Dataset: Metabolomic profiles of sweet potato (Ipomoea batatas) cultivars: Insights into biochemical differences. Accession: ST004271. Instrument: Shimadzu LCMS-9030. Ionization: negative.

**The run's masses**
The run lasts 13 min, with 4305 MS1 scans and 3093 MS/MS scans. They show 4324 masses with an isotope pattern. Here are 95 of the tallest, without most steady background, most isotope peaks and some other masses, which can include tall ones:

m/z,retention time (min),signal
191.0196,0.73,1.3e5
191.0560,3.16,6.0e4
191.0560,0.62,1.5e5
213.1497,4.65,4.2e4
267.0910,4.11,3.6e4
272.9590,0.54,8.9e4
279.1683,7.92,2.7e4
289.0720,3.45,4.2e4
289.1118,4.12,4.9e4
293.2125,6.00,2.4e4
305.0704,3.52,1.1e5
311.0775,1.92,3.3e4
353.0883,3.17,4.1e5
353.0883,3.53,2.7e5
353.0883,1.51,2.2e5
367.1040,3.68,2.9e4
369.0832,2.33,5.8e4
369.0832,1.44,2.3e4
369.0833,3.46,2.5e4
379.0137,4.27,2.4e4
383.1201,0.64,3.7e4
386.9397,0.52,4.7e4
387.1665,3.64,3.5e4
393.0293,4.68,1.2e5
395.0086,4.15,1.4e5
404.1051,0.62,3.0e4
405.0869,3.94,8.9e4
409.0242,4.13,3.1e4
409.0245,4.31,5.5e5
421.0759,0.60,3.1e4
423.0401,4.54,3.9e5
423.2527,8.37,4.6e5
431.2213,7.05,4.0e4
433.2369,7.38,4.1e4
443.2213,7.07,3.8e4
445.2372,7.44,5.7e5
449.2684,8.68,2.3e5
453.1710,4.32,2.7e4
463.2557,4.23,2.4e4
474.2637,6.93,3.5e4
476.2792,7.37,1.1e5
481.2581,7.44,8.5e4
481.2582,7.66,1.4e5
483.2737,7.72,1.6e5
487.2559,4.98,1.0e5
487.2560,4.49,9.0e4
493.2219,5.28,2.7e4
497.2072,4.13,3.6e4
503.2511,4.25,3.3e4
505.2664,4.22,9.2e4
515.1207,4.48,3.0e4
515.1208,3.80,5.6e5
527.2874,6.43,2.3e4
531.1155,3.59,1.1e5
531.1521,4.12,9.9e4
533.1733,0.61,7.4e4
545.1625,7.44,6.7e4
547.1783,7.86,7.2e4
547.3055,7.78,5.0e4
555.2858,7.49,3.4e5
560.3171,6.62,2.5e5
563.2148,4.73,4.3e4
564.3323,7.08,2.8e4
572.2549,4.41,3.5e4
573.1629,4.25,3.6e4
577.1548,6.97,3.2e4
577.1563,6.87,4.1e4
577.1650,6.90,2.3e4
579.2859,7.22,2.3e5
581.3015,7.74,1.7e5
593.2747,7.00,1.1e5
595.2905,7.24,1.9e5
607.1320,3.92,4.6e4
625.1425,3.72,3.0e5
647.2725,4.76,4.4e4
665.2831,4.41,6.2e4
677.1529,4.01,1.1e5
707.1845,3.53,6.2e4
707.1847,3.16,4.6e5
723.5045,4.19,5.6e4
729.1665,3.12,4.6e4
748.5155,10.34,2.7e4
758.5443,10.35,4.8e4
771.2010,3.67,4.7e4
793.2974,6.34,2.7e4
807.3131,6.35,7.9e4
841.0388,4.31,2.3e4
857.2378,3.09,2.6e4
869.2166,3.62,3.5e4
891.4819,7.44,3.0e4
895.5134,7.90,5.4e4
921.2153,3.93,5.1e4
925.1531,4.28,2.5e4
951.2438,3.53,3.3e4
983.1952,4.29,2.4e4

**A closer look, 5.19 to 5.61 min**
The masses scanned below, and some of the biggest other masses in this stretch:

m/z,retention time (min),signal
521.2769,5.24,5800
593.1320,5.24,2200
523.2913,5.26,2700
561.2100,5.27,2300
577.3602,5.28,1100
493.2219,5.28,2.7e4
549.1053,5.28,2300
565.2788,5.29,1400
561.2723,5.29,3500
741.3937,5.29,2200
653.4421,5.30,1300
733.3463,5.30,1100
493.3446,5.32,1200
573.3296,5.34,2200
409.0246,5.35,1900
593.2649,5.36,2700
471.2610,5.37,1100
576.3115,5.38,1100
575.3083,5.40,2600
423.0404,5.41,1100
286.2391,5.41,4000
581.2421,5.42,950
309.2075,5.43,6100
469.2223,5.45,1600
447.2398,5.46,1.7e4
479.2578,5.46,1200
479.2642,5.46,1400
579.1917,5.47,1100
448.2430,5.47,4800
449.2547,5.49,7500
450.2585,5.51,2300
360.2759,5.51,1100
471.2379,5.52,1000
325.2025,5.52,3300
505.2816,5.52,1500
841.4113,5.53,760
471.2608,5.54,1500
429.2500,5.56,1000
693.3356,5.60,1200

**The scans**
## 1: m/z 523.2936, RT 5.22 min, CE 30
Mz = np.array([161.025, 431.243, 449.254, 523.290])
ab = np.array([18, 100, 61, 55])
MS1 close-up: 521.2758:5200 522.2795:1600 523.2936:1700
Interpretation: Ion formula probably C28H43O9-. This ion alone may not settle the call. (p = 0.59).
Peak formulas, by exact mass: 523.290 C28H43O9- (precursor) | 449.254 C25H37O7- (C3H6O2 lost) | 431.243 C25H35O6- (C3H8O3 lost) | 161.025 C9H5O3-

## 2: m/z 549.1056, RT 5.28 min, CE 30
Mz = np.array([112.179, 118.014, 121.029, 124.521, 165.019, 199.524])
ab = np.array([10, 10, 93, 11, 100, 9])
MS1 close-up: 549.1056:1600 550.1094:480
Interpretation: Ion formula probably C28H21O12-. (p = 0.64).
Structure candidates for C28H22O12 [M-H]-, most likely first: O=C(O)c1ccc(C(=O)OCCOC(=O)c2ccc(C(=O)OCCOC(=O)c3ccc(C(=O)O)cc3)cc2)cc1: 0.30 | not listed: 0.70
Peak formulas, by exact mass: 165.019 C8H5O4- | 121.029 C7H5O2-

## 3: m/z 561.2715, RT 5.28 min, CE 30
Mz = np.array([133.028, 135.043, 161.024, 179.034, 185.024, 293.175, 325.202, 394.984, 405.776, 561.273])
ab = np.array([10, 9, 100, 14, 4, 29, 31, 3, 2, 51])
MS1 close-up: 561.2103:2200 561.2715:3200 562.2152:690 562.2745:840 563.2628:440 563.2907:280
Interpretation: Ion C30H41O10-, likely [M-H]- of C30H42O10; structure open. A better scan would help confirm this. (p = 0.86).
Peak formulas, by exact mass: 561.273 C30H41O10- (precursor) | 325.202 C18H29O5- | 293.175 C17H25O4- | 179.034 C9H7O4- | 161.024 C9H5O3-

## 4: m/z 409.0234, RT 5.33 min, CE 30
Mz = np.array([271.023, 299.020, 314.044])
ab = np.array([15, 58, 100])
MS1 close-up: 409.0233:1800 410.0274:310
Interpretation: Ion C17H13O10S-, likely [M-H]- of C17H14O10S; structure open. (p = 0.99). Likely class: Flavonoids.
Peak formulas, by exact mass: 314.044 C16H10O7-•

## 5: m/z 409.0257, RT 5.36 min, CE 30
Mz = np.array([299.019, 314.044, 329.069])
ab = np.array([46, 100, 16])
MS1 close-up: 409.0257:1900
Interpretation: Ion C17H13O10S-, likely [M-H]- of C17H14O10S; structure open. (p = 0.99). Likely class: Flavonoids.
Peak formulas, by exact mass: 314.044 C16H10O7-•

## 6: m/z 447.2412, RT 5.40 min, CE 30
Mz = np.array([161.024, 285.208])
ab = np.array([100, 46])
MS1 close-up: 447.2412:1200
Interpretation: Composition C25H35O7-; not identified further. A better scan would help confirm this. (p = 0.95).
Peak formulas, by exact mass: 161.024 C9H5O3-

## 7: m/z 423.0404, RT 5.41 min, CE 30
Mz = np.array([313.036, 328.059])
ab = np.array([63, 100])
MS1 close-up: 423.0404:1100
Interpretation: Ion C18H15O10S-, likely [M-H]- of C18H16O10S; structure open. (p = 0.98). Likely class: Flavonoids.
Structure candidates for C18H16O10S [M-H]-, most likely first: Mikanin 3-O-sulfate, COc1ccc(-c2oc3cc(OC)c(OC)c(O)c3c(=O)c2OS(=O)(=O)O)cc1: 0.06 | Quercetin 7,3',4'-trimethyl ether 3-sulfate, COc1cc(O)c2c(=O)c(OS(=O)(=O)O)c(-c3ccc(OC)c(OC)c3)oc2c1: 0.04 | COc1ccc(-c2oc3cc(OS(=O)(=O)O)c(OC)c(O)c3c(=O)c2OC)cc1 (in silico): 0.04 | not listed: 0.86
Peak formulas, by exact mass: 328.059 C17H12O7-• | 313.036 C16H9O7-

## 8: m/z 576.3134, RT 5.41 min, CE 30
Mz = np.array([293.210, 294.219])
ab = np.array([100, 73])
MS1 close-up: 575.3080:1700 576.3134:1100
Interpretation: Composition C28H47O12-; not identified further. What was isolated is the M+1 isotope of that ion.

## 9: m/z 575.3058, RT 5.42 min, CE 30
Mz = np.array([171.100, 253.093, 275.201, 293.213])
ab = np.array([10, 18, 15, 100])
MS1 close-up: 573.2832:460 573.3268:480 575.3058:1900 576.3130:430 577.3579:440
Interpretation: Composition C28H47O12-; not identified further. (p = 0.99). Likely class: Fatty Acyls.
Peak formulas, by exact mass: 293.213 C18H29O3- | 275.201 C18H27O2- | 253.093 C9H17O8-

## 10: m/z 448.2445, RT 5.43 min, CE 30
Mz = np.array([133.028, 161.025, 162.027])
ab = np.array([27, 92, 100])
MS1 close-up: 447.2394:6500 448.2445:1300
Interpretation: Ion formula probably C25H35O7-. What was isolated is the M+1 isotope of that ion.

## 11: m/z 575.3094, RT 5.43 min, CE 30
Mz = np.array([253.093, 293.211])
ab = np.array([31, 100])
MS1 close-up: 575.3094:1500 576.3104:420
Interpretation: Composition C28H47O12-; not identified further. (p = 0.99). Likely class: Fatty Acyls.
Peak formulas, by exact mass: 293.211 C18H29O3- | 253.093 C9H17O8-

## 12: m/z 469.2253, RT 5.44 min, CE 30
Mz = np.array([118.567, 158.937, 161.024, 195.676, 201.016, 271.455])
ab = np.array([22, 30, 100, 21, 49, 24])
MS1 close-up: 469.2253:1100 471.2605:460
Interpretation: Ion formula probably C27H33O7-. A better scan would help confirm this. Some main peaks are unassigned, so the spectrum may be mixed.

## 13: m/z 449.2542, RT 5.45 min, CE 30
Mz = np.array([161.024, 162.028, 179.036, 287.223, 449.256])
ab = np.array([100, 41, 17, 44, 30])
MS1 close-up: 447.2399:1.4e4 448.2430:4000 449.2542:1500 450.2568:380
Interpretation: Ion formula probably C25H37O7-. (p = 0.80).
Peak formulas, by exact mass: 449.256 C25H37O7- (precursor) | 287.223 C16H31O4- | 161.024 C9H5O3-

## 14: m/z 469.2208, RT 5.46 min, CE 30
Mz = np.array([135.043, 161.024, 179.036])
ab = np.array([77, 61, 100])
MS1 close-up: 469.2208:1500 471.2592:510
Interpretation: Ion C25H34NaO7-, likely [M+Na-2H]- of C25H36O7; structure open. This ion alone may not settle the call. (p = 0.90).
Peak formulas, by exact mass: 161.024 C9H5O3- | 135.043 C6H8NaO2-

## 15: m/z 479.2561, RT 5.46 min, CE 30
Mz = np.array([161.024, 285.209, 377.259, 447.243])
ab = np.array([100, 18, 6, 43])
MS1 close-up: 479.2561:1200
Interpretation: Ion formula probably C28H35N2O5-. (p = 0.59).
Structure candidates for C28H36N2O5 [M-H]-, most likely first: CCCCCCCNC(=O)Oc1cccc(CN(C)CCCOc2ccc3ccc(=O)oc3c2)c1: 0.12 | not listed: 0.88
Peak formulas, by exact mass: 377.259 C25H33N2O- | 285.209 C19H27NO-• | 161.024 C9H5O3-

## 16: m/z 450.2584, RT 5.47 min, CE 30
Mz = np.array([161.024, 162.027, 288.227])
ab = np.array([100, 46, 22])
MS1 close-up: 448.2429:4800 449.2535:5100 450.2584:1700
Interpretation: Ion formula probably C25H37O7-. What was isolated is the M+1 isotope of that ion. (p = 0.79)

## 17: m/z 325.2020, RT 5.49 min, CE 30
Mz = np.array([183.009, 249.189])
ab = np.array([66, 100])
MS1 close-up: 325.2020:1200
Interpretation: Composition C18H29O5-; not identified further. A better scan would help confirm this. Some main peaks are unassigned, so the spectrum may be mixed.

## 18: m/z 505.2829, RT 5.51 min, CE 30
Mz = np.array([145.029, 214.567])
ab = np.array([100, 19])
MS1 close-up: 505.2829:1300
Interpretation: Ion formula probably C28H41O8-. A better scan would help confirm this. (p = 0.90).
Peak formulas, by exact mass: 145.029 C9H5O2-

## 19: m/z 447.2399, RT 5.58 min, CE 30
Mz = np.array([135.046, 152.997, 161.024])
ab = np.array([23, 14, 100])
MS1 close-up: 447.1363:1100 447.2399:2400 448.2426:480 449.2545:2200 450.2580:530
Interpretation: Comes out with scan 14, and the two masses fit one molecule, C25H36O7, as [M+Na-2H]- there and [M-H]- here. The ion is then C25H35O7-.
Peak formulas, by exact mass: 161.024 C9H5O3- | 135.046 C8H7O2-

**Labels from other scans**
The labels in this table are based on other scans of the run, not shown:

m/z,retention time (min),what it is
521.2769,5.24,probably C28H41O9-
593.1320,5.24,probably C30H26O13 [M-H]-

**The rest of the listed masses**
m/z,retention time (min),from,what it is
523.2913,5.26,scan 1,tentatively C28H43O9-
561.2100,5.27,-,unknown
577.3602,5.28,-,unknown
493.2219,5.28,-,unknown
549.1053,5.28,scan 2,tentatively C28H21O12-
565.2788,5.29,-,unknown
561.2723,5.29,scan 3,probably C30H42O10 [M-H]-
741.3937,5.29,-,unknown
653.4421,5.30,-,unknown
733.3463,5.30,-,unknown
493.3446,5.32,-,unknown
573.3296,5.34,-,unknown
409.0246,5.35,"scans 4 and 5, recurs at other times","probably C17H14O10S [M-H]- (perhaps background, or a peak's tail)"
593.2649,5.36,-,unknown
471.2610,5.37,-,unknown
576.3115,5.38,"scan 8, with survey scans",probably an isotope peak of 575.3083
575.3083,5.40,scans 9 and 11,C28H47O12-
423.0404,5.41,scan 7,probably C18H16O10S [M-H]-
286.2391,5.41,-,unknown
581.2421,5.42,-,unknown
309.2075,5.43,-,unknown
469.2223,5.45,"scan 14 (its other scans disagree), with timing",probably [M+Na-2H]- of the molecule that gives 447.2398 (C25H36O7)
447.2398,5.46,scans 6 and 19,probably C25H36O7 [M-H]-
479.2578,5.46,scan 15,tentatively C28H35N2O5-
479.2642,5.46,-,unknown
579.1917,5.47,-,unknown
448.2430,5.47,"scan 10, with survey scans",probably an isotope peak of 447.2398
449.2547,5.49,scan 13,tentatively C25H37O7-
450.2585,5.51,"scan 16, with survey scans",probably an isotope peak of 449.2547
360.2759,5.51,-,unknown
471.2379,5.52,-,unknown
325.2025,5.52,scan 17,probably C18H29O5- (the spectrum may be mixed)
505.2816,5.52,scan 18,tentatively C28H41O8-
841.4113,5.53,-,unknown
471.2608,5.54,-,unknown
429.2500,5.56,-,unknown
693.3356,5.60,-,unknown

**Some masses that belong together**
- At 5.46 min, 2 masses probably come from one molecule, C25H36O7: 447.2398 [M-H]- and 469.2223 [M+Na-2H]-.